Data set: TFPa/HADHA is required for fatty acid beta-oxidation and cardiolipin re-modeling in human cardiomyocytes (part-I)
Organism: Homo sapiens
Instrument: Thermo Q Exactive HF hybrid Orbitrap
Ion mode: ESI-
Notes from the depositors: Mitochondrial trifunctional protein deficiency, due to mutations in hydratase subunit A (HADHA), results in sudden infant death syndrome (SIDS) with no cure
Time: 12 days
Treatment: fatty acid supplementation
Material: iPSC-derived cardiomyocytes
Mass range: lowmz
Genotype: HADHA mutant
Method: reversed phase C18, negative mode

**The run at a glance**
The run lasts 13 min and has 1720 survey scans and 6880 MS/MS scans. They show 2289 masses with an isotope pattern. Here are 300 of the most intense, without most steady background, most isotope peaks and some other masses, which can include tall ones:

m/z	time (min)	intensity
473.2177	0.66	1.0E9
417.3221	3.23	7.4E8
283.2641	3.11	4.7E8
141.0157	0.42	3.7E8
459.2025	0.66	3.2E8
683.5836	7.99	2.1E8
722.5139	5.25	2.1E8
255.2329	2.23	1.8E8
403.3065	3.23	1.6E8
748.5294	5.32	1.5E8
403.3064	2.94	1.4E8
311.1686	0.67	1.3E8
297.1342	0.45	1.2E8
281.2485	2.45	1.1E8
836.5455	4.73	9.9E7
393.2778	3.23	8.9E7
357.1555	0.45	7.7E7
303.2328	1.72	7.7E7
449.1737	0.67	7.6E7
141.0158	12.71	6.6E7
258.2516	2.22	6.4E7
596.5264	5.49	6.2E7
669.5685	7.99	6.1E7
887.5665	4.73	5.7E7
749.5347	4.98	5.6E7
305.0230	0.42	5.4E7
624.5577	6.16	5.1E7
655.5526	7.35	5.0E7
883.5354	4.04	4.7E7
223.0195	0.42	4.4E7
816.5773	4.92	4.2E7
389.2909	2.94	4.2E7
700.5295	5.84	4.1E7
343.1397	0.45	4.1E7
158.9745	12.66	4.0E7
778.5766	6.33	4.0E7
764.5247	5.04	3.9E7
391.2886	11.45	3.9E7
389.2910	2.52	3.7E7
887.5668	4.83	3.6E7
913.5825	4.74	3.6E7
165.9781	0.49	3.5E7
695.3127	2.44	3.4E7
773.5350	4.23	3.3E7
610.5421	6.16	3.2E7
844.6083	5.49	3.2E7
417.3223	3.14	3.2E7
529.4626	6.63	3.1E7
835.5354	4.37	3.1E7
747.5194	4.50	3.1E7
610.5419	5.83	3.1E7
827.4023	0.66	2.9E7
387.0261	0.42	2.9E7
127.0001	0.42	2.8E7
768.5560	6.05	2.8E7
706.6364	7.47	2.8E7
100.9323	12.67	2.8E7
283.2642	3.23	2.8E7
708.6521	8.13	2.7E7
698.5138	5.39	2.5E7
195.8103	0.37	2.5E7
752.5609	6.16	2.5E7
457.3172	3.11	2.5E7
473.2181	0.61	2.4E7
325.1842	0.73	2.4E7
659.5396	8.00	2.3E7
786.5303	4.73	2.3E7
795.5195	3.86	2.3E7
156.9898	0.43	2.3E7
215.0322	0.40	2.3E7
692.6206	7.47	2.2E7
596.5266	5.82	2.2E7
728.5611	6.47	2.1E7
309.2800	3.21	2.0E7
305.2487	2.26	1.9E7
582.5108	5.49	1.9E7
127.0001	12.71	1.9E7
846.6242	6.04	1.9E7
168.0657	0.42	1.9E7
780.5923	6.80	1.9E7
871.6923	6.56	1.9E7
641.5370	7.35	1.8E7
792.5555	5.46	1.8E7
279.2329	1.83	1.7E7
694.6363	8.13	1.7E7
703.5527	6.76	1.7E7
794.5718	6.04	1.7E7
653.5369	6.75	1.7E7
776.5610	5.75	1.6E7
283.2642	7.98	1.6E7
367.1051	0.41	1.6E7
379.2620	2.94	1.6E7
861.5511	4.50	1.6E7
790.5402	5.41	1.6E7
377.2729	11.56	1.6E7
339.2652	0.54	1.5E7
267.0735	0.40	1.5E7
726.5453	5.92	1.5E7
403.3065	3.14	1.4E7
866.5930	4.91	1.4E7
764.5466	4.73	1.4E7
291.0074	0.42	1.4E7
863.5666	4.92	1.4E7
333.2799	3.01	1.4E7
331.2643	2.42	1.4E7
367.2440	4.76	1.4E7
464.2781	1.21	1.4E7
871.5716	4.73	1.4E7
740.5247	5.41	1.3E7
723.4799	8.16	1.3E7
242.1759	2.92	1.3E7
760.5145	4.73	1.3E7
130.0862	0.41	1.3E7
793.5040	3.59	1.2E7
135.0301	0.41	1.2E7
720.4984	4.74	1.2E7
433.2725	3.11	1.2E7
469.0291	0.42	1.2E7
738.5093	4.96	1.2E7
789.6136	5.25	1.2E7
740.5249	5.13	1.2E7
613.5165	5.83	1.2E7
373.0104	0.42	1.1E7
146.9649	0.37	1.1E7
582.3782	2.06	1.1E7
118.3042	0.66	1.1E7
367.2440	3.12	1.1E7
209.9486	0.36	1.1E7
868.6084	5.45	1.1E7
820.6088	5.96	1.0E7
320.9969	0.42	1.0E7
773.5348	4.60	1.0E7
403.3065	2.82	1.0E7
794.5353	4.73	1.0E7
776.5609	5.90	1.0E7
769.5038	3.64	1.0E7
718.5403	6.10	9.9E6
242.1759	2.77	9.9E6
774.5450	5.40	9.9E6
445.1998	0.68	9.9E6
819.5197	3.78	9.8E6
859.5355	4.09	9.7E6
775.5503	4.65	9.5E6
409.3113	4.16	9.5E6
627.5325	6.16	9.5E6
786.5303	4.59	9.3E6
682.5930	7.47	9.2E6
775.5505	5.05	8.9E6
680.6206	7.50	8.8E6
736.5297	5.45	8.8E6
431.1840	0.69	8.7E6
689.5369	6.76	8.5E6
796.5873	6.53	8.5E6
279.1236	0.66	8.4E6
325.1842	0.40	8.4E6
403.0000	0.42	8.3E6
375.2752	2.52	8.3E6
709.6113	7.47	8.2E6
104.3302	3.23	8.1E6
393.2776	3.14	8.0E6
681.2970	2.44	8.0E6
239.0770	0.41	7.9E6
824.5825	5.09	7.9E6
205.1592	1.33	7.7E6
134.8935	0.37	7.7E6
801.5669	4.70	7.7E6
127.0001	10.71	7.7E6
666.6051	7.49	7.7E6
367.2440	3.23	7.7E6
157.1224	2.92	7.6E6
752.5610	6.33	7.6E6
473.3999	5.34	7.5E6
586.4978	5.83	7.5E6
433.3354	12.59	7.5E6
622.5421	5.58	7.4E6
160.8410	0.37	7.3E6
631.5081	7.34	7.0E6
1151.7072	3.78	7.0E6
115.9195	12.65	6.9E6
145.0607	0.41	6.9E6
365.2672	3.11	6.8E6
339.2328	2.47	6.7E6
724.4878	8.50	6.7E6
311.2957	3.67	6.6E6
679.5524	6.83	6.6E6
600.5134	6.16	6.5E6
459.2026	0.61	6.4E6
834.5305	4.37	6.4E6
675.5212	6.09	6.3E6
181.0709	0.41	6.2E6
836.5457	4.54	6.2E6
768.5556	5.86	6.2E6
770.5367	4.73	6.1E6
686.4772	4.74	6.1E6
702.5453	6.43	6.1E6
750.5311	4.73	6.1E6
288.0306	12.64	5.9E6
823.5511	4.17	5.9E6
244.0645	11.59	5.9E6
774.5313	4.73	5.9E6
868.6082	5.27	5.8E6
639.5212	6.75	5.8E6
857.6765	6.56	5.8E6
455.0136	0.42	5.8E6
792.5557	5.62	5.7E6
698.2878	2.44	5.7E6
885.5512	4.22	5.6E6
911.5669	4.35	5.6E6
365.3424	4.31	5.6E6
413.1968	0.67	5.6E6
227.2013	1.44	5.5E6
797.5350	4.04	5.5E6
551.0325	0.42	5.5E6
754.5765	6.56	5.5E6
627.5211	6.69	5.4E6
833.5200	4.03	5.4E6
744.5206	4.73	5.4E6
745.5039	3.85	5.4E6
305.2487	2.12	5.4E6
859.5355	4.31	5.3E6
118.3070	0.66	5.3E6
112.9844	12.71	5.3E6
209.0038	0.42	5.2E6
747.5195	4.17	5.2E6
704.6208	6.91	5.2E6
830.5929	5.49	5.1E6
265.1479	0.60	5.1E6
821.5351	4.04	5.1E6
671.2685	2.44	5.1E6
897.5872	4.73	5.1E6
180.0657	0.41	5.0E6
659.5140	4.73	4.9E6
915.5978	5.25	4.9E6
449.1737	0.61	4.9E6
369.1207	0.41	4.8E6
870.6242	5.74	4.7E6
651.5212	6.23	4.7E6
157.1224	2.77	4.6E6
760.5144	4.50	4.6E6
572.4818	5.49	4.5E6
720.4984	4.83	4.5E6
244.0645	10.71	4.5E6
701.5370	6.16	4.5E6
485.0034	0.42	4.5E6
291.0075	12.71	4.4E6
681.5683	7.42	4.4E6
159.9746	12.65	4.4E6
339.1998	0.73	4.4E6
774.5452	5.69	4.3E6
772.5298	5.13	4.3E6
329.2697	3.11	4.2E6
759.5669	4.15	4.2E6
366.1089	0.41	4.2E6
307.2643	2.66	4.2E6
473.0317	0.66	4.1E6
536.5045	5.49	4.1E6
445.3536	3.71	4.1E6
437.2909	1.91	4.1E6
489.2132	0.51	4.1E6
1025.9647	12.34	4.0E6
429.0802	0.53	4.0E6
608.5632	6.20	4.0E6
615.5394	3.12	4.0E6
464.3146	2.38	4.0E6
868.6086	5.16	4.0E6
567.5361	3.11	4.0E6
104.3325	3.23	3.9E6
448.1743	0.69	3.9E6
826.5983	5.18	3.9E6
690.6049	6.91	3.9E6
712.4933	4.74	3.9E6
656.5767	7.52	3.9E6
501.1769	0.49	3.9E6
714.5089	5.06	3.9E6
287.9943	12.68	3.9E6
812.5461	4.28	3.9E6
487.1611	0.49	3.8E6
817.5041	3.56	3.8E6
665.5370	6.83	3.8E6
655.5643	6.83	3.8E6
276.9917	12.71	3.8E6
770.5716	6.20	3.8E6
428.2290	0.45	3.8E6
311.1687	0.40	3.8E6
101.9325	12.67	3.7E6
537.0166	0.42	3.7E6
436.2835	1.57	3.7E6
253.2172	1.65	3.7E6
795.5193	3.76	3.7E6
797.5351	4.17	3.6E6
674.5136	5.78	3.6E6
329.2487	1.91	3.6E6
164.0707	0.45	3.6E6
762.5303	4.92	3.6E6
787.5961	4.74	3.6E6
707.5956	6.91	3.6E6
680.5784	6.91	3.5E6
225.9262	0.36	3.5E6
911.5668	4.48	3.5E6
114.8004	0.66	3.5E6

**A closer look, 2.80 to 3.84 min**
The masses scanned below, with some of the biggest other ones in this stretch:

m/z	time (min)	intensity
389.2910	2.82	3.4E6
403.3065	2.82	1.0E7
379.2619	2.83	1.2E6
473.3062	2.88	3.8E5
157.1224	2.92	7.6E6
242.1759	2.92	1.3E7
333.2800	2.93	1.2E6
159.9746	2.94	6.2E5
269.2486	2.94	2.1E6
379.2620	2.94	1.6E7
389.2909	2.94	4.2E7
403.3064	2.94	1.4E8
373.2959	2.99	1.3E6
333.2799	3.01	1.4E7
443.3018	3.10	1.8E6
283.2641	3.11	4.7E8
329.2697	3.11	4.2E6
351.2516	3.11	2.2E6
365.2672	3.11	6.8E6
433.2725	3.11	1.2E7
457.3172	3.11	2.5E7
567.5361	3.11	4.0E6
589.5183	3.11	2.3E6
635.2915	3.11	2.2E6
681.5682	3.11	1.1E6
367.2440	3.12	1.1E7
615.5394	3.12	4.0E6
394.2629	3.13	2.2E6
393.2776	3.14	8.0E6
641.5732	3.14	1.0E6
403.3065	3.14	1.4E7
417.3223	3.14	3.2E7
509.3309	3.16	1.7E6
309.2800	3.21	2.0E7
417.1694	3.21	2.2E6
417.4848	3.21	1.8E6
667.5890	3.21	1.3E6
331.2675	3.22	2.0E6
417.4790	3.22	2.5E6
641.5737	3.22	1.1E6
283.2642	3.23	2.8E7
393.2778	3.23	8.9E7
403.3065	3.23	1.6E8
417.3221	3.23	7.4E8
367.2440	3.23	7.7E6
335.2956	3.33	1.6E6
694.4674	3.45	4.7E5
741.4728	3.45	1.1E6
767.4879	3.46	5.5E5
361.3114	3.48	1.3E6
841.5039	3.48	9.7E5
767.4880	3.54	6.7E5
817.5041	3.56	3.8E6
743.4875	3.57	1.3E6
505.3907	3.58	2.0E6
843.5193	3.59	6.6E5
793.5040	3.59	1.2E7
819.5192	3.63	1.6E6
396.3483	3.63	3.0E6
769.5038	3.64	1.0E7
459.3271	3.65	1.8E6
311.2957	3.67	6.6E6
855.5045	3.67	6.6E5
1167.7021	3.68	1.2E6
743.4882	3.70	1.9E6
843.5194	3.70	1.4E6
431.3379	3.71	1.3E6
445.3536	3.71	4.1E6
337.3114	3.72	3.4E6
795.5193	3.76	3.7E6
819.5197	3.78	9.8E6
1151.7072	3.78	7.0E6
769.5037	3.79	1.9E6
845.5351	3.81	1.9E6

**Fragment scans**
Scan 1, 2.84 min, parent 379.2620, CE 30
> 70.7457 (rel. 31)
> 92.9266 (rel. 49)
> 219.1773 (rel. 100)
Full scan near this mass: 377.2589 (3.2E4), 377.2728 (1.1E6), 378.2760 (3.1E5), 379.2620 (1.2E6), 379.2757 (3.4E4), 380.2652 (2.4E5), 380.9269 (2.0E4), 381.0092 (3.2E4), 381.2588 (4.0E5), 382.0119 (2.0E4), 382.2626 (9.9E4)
Best ion formula, uncertain: C24H36NaO2-. Another ion of the same compound would help confirm this.

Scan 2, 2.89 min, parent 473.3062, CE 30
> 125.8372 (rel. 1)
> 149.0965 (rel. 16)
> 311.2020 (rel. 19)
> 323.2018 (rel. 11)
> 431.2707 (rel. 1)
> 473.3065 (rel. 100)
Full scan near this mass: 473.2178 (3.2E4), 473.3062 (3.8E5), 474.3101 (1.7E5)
Composition C32H41O3-; not identified further. Estimated probability 0.98. Likely class: Benzene and substituted derivatives.
Fragment ions:
149.0965 C10H13O-
311.2020 C21H27O2-
323.2018 C22H27O2-
473.3065 C32H41O3- (precursor)

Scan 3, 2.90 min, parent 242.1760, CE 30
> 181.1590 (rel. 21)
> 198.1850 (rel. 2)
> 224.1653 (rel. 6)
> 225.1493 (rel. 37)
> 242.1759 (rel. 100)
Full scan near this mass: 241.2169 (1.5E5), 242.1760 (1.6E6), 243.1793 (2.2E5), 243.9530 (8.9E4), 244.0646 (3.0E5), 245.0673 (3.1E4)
Likely formula C13H25NO3 ([M-H]-, ion C13H24NO3-). Estimated probability 1.00.
Chance of each structure for C13H25NO3 [M-H]-:
13-amino-13-oxotridecanoic acid, NC(=O)CCCCCCCCCCCC(=O)O (in silico) 0.17
other 0.83
Fragment ions:
181.1590 C12H21O- (CH3NO2 lost)
224.1653 C13H22NO2- (H2O lost)
225.1493 C13H21O3- (NH3 lost)
242.1759 C13H24NO3- (precursor)

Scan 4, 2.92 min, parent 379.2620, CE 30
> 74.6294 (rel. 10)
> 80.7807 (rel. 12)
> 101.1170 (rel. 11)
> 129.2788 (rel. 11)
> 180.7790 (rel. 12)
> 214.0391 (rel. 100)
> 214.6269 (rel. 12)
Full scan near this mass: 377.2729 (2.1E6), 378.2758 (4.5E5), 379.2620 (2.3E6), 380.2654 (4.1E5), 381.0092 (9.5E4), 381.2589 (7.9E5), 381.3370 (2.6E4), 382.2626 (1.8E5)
Best ion formula, uncertain: C24H36NaO2-. Another ion of the same compound would help confirm this. Much of the strong signal is not assigned to this ion.

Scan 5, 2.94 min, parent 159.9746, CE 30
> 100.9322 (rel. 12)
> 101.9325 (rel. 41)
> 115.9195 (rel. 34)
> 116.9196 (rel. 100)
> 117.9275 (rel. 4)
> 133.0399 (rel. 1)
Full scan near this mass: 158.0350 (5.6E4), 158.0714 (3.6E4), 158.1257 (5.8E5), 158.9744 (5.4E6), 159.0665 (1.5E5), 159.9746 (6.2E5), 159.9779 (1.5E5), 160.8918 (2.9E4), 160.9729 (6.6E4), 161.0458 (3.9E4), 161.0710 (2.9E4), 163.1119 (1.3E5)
Likely inorganic or metal-containing ion. Estimated probability 0.80.

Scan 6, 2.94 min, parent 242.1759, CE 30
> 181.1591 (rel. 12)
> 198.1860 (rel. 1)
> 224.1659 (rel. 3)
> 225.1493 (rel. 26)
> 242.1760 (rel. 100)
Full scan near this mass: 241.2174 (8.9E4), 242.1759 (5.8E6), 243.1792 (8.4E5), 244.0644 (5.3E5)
Likely formula C13H25NO3 ([M-H]-, ion C13H24NO3-). Estimated probability 1.00.
Chance of each structure for C13H25NO3 [M-H]-:
13-amino-13-oxotridecanoic acid, NC(=O)CCCCCCCCCCCC(=O)O (in silico) 0.17
other 0.83
Fragment ions:
181.1591 C12H21O- (CH3NO2 lost)
224.1659 C13H22NO2- (H2O lost)
225.1493 C13H21O3- (NH3 lost)
242.1760 C13H24NO3- (precursor)

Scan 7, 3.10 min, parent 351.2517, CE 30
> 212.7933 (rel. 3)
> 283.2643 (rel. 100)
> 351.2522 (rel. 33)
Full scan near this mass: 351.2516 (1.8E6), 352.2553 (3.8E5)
Composition C19H36NaO4-; not identified further. Another ion of the same compound would help confirm this. Estimated probability 0.93.
Fragment ions:
283.2643 C18H35O2- (CHNaO2 lost)
351.2522 C19H36NaO4- (precursor)

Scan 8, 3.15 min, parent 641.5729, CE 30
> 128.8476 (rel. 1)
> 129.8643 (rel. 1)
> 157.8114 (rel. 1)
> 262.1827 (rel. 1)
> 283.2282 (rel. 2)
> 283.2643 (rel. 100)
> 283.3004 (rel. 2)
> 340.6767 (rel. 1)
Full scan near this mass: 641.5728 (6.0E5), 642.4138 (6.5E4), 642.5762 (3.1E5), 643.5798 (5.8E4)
Best ion formula, uncertain: C39H77O6-. Estimated probability 0.85.
Fragment ions:
283.2643 C18H35O2-

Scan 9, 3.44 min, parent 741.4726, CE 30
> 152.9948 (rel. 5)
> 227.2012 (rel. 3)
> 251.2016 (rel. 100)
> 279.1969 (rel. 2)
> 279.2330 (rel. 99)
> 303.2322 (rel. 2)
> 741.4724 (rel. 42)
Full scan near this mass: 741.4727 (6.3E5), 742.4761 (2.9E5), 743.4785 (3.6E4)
Fragments are those of a phosphatidylglycerol (or its isomer BMP). Mass fits PG 16:2_18:2, C40H71O10P, as [M-H]-.
Fragment ions:
152.9948 C3H6O5P-
251.2016 C16H27O2-
279.2330 C18H31O2-
741.4724 C40H70O10P- (precursor)

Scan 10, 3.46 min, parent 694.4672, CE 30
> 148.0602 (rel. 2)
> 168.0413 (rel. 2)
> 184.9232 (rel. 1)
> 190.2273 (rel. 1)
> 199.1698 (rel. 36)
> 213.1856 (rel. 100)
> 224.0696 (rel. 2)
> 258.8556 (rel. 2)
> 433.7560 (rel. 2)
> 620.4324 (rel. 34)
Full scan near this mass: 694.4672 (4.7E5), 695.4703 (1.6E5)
Level 3: PC 12:0_13:0 | C33H66NO8P | [M+CH3COO]-.
Fragment ions:
199.1698 C12H23O2-
213.1856 C13H25O2-

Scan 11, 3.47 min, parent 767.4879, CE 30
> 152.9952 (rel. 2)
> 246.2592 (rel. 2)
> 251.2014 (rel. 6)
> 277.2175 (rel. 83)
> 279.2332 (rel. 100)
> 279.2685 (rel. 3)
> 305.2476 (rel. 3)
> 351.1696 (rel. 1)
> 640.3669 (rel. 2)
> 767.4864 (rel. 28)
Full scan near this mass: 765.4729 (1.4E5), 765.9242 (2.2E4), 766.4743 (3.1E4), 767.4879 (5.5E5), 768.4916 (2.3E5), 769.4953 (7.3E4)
Lipid: PG 18:2_18:3 (C42H73O10P, [M-H]-).
Fragment ions:
251.2014 C16H27O2-
277.2175 C18H29O2-
279.2332 C18H31O2-
767.4864 C42H72O10P- (precursor)

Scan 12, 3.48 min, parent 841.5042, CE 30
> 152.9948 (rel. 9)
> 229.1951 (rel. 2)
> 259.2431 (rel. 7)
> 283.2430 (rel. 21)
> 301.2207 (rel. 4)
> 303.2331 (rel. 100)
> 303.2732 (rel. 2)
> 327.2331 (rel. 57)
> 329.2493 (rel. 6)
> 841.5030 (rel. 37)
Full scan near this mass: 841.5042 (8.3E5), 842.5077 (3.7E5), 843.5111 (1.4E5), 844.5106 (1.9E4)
Level 3: PG 20:4_22:6 | C48H75O10P | [M-H]-.
Fragment ions:
152.9948 C3H6O5P-
259.2431 C19H31-
283.2430 C21H31-
303.2331 C20H31O2-
327.2331 C22H31O2-
329.2493 C22H33O2-
841.5030 C48H74O10P- (precursor)

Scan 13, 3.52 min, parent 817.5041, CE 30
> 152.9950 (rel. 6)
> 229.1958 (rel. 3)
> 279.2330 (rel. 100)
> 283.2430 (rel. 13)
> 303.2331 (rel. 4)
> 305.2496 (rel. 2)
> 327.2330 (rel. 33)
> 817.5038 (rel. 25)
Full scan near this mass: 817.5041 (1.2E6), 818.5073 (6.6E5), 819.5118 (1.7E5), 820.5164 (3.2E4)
Level 3: PG 18:2_22:6 | C46H75O10P | [M-H]-.
Fragment ions:
152.9950 C3H6O5P-
279.2330 C18H31O2-
283.2430 C21H31-
303.2331 C20H31O2-
327.2330 C22H31O2-
817.5038 C46H74O10P- (precursor)

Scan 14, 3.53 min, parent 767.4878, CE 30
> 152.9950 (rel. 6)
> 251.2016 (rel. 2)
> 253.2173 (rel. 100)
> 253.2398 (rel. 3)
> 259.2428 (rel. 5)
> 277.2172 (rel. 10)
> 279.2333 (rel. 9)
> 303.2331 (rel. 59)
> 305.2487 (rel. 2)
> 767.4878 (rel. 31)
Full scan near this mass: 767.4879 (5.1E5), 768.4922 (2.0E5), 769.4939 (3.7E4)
[M-H]- of PG 16:1_20:4, C42H73O10P (rule-based lipid annotation).
Fragment ions:
152.9950 C3H6O5P-
253.2173 C16H29O2-
259.2428 C19H31-
277.2172 C18H29O2-
279.2333 C18H31O2-
303.2331 C20H31O2-
767.4878 C42H72O10P- (precursor)

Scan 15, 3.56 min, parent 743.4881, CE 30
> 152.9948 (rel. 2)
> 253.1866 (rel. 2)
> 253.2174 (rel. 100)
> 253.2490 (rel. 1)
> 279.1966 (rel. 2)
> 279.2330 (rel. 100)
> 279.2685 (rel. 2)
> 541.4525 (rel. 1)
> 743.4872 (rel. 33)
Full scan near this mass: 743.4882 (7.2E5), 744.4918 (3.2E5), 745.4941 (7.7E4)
phosphatidylglycerol (or its isomer BMP); PG 16:1_18:2; C40H73O10P; [M-H]-.
Fragment ions:
253.2174 C16H29O2-
279.2330 C18H31O2-
743.4872 C40H72O10P- (precursor)

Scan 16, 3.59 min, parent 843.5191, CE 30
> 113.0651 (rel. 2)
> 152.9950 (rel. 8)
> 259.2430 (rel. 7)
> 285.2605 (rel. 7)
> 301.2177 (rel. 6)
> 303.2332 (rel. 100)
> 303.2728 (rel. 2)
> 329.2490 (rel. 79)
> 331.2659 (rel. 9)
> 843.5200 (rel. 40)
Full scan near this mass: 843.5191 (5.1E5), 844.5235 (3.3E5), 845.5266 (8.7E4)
Lipid: PG 20:4_22:5 (C48H77O10P, [M-H]-).
Fragment ions:
152.9950 C3H6O5P-
259.2430 C19H31-
301.2177 C20H29O2-
303.2332 C20H31O2-
329.2490 C22H33O2-
843.5200 C48H76O10P- (precursor)

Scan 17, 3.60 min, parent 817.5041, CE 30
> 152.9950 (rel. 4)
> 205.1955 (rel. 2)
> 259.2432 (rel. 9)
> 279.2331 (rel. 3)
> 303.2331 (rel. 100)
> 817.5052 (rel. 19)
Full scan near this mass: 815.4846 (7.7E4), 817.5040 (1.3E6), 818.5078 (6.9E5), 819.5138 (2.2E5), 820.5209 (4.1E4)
[M-H]- of PG 20:4_20:4, C46H75O10P (rule-based lipid annotation). Double-bond positions are not determined.
Fragment ions:
259.2432 C19H31-
303.2331 C20H31O2-
817.5052 C46H74O10P- (precursor)

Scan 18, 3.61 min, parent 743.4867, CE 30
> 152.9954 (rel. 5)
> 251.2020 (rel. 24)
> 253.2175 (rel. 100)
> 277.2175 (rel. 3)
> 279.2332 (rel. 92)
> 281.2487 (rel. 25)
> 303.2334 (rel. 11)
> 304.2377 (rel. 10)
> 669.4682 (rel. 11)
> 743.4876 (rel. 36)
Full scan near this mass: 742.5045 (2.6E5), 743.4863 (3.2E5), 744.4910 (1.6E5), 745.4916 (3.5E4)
phosphatidylglycerol (or its isomer BMP); PG 16:1_18:2; C40H73O10P; [M-H]-.
Fragment ions:
152.9954 C3H6O5P-
251.2020 C16H27O2-
253.2175 C16H29O2-
279.2332 C18H31O2-
281.2487 C18H33O2-
303.2334 C20H31O2-
743.4876 C40H72O10P- (precursor)

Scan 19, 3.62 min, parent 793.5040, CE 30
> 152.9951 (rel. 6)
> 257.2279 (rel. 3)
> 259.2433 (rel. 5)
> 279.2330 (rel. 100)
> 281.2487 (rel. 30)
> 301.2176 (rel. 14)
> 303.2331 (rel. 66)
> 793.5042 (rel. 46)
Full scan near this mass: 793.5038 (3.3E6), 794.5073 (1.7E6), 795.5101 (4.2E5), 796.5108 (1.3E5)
Fragments are those of a phosphatidylglycerol (or its isomer BMP). Mass fits PG 18:2_20:4, C44H75O10P, as [M-H]-. Chain lengths come from the fragments; sn-positions and double-bond positions are open.
Fragment ions:
152.9951 C3H6O5P-
259.2433 C19H31-
279.2330 C18H31O2-
281.2487 C18H33O2-
301.2176 C20H29O2-
303.2331 C20H31O2-
793.5042 C44H74O10P- (precursor)

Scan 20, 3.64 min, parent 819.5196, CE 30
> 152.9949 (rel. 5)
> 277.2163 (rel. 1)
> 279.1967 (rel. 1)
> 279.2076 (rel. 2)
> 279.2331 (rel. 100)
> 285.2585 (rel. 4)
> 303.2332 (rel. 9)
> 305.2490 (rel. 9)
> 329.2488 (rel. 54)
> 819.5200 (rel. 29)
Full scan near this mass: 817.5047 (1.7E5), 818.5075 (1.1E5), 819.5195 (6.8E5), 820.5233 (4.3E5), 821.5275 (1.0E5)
Level 3: PG 18:2_22:5 | C46H77O10P | [M-H]-.
Fragment ions:
152.9949 C3H6O5P-
279.2331 C18H31O2-
285.2585 C21H33-
303.2332 C20H31O2-
305.2490 C20H33O2-
329.2488 C22H33O2-
819.5200 C46H76O10P- (precursor)

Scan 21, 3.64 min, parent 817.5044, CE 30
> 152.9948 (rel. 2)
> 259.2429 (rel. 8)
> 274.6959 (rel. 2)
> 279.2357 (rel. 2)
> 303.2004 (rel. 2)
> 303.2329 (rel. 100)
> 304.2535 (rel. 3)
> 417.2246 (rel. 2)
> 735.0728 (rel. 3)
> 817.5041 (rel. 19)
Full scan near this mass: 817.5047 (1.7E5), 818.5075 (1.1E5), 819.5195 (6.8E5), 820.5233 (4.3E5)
phosphatidylglycerol (or its isomer BMP); PG 20:4_20:4; C46H75O10P; [M-H]-.
Fragment ions:
259.2429 C19H31-
303.2329 C20H31O2-
817.5041 C46H74O10P- (precursor)

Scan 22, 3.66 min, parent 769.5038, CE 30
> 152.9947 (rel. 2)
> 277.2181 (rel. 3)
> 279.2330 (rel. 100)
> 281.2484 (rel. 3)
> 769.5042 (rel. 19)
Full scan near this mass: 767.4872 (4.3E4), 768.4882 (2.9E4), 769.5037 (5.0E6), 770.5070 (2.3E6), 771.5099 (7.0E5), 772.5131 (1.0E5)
Likely formula C42H75O10P ([M-H]-, ion C42H74O10P-). Estimated probability 1.00.
Fragment ions:
279.2330 C18H31O2-
769.5042 C42H74O10P- (precursor)

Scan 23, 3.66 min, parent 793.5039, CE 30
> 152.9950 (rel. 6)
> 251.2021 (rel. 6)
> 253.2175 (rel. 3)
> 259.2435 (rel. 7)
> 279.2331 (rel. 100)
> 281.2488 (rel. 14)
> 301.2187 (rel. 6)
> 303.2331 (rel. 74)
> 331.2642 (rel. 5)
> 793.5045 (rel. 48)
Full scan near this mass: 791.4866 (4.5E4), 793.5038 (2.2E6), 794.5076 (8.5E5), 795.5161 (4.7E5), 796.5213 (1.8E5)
Fragments are those of a phosphatidylglycerol (or its isomer BMP). Mass fits PG 18:2_20:4, C44H75O10P, as [M-H]-. Chain lengths come from the fragments; sn-positions and double-bond positions are open.
Fragment ions:
152.9950 C3H6O5P-
251.2021 C16H27O2-
259.2435 C19H31-
279.2331 C18H31O2-
281.2488 C18H33O2-
303.2331 C20H31O2-
331.2642 C22H35O2-
793.5045 C44H74O10P- (precursor)

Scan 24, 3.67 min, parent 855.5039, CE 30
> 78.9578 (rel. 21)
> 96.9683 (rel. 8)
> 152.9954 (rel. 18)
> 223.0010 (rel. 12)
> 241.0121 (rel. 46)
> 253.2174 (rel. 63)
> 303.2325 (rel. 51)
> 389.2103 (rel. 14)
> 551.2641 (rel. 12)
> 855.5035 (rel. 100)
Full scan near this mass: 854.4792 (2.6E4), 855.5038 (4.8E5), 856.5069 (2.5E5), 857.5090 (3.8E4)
[M-H]- of PI 16:1_20:4, C45H77O13P (rule-based lipid annotation).
Fragment ions:
152.9954 C3H6O5P-
223.0010 C6H8O7P-
241.0121 C6H10O8P-
253.2174 C16H29O2-
303.2325 C20H31O2-
389.2103 C19H34O6P-
551.2641 C25H44O11P-
855.5035 C45H76O13P- (precursor)

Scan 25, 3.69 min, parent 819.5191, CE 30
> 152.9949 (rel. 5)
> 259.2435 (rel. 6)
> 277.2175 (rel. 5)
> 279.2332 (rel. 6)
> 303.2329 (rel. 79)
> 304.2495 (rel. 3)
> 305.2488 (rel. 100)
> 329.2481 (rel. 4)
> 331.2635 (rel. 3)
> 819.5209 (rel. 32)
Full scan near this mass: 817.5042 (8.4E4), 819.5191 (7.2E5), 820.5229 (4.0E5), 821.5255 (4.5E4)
phosphatidylglycerol (or its isomer BMP); PG 20:3_20:4; C46H77O10P; [M-H]-.
Fragment ions:
152.9949 C3H6O5P-
259.2435 C19H31-
277.2175 C18H29O2-
279.2332 C18H31O2-
303.2329 C20H31O2-
305.2488 C20H33O2-
329.2481 C22H33O2-
819.5209 C46H76O10P- (precursor)

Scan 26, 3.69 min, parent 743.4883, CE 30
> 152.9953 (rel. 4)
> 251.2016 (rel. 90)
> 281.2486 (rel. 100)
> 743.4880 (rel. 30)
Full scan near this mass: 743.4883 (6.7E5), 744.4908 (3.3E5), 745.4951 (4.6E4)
Best ion formula, uncertain: C40H72O10P-.
Fragment ions:
152.9953 C3H6O5P-
251.2016 C16H27O2-
281.2486 C18H33O2-
743.4880 C40H72O10P- (precursor)

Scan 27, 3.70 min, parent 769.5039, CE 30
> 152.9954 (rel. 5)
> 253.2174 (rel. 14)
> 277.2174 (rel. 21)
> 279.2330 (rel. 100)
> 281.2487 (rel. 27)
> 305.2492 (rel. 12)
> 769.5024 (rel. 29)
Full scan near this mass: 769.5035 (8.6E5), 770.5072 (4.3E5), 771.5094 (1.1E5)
The fragments point to phosphatidylglycerol (or its isomer BMP): PG 18:2_18:2, C42H75O10P, [M-H]-.
Fragment ions:
152.9954 C3H6O5P-
253.2174 C16H29O2-
277.2174 C18H29O2-
279.2330 C18H31O2-
281.2487 C18H33O2-
305.2492 C20H33O2-
769.5024 C42H74O10P- (precursor)

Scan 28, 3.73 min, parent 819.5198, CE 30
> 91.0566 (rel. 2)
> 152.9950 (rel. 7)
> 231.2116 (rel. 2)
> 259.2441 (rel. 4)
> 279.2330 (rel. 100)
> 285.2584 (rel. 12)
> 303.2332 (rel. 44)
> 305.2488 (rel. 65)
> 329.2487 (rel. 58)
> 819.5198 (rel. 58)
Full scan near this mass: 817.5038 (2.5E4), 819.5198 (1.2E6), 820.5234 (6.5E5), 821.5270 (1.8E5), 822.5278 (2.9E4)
phosphatidylglycerol (or its isomer BMP); PG 40:7; C46H77O10P; [M-H]-.
Fragment ions:
152.9950 C3H6O5P-
279.2330 C18H31O2-
285.2584 C21H33-
303.2332 C20H31O2-
305.2488 C20H33O2-
329.2487 C22H33O2-
819.5198 C46H76O10P- (precursor)

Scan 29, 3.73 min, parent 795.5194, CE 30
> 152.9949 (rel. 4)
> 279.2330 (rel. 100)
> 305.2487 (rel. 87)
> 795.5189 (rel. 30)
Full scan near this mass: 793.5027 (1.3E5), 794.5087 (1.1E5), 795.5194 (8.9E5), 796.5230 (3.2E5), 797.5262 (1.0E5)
Likely formula C44H77O10P ([M-H]-, ion C44H76O10P-). Estimated probability 0.98. Likely class: Glycerophospholipids.
Fragment ions:
279.2330 C18H31O2-
305.2487 C20H33O2-
795.5189 C44H76O10P- (precursor)

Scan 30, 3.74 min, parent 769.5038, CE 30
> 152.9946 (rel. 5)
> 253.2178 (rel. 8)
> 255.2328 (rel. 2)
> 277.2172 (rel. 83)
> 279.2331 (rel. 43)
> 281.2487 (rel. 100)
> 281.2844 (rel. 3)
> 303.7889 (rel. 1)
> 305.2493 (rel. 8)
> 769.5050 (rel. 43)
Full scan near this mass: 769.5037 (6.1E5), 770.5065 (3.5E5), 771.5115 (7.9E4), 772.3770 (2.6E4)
Level 3: PG 36:4 | C42H75O10P | [M-H]-.
Fragment ions:
253.2178 C16H29O2-
277.2172 C18H29O2-
279.2331 C18H31O2-
281.2487 C18H33O2-
305.2493 C20H33O2-
769.5050 C42H74O10P- (precursor)

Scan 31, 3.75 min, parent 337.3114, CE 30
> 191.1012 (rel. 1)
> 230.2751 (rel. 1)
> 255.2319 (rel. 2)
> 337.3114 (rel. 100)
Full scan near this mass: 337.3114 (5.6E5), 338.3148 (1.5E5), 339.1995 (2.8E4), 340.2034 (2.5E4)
Likely formula C22H42O2 ([M-H]-, ion C22H41O2-). Estimated probability 0.91.
Fragment ions:
255.2319 C16H31O2- (C6H10 lost)
337.3114 C22H41O2- (precursor)

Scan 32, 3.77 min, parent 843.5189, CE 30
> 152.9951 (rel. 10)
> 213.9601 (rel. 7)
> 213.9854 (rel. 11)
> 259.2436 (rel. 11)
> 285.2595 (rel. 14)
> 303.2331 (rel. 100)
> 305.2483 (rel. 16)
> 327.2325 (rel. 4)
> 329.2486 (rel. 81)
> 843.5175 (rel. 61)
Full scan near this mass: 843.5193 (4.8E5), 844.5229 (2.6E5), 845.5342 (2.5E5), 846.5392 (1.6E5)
phosphatidylglycerol (or its isomer BMP); PG 20:4_22:5; C48H77O10P; [M-H]-.
Fragment ions:
152.9951 C3H6O5P-
259.2436 C19H31-
285.2595 C21H33-
303.2331 C20H31O2-
305.2483 C20H33O2-
327.2325 C22H31O2-
329.2486 C22H33O2-
843.5175 C48H76O10P- (precursor)

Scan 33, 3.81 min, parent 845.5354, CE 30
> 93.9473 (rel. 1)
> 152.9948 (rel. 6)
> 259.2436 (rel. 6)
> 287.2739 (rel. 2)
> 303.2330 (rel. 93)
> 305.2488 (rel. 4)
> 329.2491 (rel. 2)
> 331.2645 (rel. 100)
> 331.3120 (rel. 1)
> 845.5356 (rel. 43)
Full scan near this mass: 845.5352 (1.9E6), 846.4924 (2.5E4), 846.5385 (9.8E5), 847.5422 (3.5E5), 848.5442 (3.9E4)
[M-H]- of PG 20:4_22:4, C48H79O10P (rule-based lipid annotation). Double-bond positions are not determined.
Fragment ions:
152.9948 C3H6O5P-
259.2436 C19H31-
303.2330 C20H31O2-
331.2645 C22H35O2-
845.5356 C48H78O10P- (precursor)

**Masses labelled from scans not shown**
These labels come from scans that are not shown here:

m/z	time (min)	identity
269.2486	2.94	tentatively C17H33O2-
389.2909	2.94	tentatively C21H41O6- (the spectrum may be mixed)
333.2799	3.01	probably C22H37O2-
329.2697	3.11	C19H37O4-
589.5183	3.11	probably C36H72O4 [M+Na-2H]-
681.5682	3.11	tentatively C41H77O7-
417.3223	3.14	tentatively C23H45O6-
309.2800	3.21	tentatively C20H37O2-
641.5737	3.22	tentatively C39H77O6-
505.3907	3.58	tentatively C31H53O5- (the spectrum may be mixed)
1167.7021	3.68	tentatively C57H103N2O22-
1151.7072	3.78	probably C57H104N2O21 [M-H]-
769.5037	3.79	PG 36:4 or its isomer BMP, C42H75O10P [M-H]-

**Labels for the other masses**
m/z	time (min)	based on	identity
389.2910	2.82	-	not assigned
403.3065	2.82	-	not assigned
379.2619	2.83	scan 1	tentatively C24H36NaO2-
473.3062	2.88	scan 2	C32H41O3-
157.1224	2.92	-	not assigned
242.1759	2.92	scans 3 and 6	probably C13H25NO3 [M-H]-
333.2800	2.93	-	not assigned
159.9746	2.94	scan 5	probably an inorganic or metal-containing ion
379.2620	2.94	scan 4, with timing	tentatively C24H36NaO2- (the spectrum may be mixed), though it may just be [M+Cl]- of the molecule that gives 389.2909 (tentatively C20H40O4)
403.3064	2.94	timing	probably [M+CH3COO]- of the molecule that gives 389.2909 (tentatively C20H40O4)
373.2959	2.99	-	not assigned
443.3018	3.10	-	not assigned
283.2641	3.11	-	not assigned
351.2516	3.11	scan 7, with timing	probably [M-H+HCOONa]- of the molecule that gives 329.2697 (C18H36O2)
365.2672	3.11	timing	probably [M-H+CH3COONa]- of the molecule that gives 329.2697 (C18H36O2)
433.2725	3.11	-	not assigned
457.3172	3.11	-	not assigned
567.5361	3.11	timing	probably [M-H]- of the molecule that gives 589.5183 (C36H72O4)
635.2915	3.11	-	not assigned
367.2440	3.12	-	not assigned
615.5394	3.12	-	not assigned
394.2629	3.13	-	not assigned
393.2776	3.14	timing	probably [M+Cl]- of the molecule that gives 417.3223 (tentatively C21H42O4)
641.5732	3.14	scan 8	tentatively C39H77O6-
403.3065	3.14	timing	probably [M+HCOO]- of the molecule that gives 417.3223 (tentatively C21H42O4)
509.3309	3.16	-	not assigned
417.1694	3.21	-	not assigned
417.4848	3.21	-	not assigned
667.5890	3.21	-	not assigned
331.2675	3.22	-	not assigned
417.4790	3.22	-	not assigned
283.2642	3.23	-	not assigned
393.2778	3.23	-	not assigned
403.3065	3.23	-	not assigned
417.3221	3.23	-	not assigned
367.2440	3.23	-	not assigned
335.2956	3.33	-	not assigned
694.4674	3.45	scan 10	PC 12:0_13:0, C33H66NO8P [M+CH3COO]-
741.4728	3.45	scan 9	PG 16:2_18:2 or its isomer BMP, C40H71O10P [M-H]-
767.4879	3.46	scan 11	PG 18:2_18:3 or its isomer BMP, C42H73O10P [M-H]-
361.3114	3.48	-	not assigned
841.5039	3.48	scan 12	PG 20:4_22:6 or its isomer BMP, C48H75O10P [M-H]-
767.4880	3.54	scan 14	PG 16:1_20:4 or its isomer BMP, C42H73O10P [M-H]-
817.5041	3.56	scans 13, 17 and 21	PG 18:2_22:6 or its isomer BMP, C46H75O10P [M-H]-
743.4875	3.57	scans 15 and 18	PG 16:1_18:2 or its isomer BMP, C40H73O10P [M-H]-
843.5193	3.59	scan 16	PG 20:4_22:5 or its isomer BMP, C48H77O10P [M-H]-
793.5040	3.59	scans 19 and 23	PG 18:2_20:4 or its isomer BMP, C44H75O10P [M-H]-
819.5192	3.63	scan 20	PG 18:2_22:5 or its isomer BMP, C46H77O10P [M-H]-
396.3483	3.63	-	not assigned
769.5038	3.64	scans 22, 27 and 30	PG 18:2_18:2 or its isomer BMP, C42H75O10P [M-H]-
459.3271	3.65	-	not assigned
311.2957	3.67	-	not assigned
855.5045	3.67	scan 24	PI 16:1_20:4, C45H77O13P [M-H]-
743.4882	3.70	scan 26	tentatively C40H72O10P-
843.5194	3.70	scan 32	PG 20:4_22:5 or its isomer BMP, C48H77O10P [M-H]-
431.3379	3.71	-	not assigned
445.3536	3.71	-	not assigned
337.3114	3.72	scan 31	probably C22H42O2 [M-H]-
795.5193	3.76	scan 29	probably C44H77O10P [M-H]-
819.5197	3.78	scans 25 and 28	PG 20:3_20:4 or its isomer BMP, C46H77O10P [M-H]-
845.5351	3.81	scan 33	PG 20:4_22:4 or its isomer BMP, C48H79O10P [M-H]-

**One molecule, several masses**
- At 2.94 min, 2 masses probably come from one molecule, C20H40O4: 389.2909 [M+HCOO]- and 403.3064 [M+CH3COO]-.
- At 3.11 min, 2 masses probably come from one molecule, C36H72O4: 589.5183 [M+Na-2H]- and 567.5361 [M-H]-.
- At 3.11 min, 3 masses probably come from one molecule, C18H36O2: 329.2697 [M+HCOO]-, 351.2516 [M-H+HCOONa]- and 365.2672 [M-H+CH3COONa]-.
- At 3.14 min, 3 masses probably come from one molecule, C21H42O4: 417.3223 [M+CH3COO]-, 403.3065 [M+HCOO]- and 393.2776 [M+Cl]-.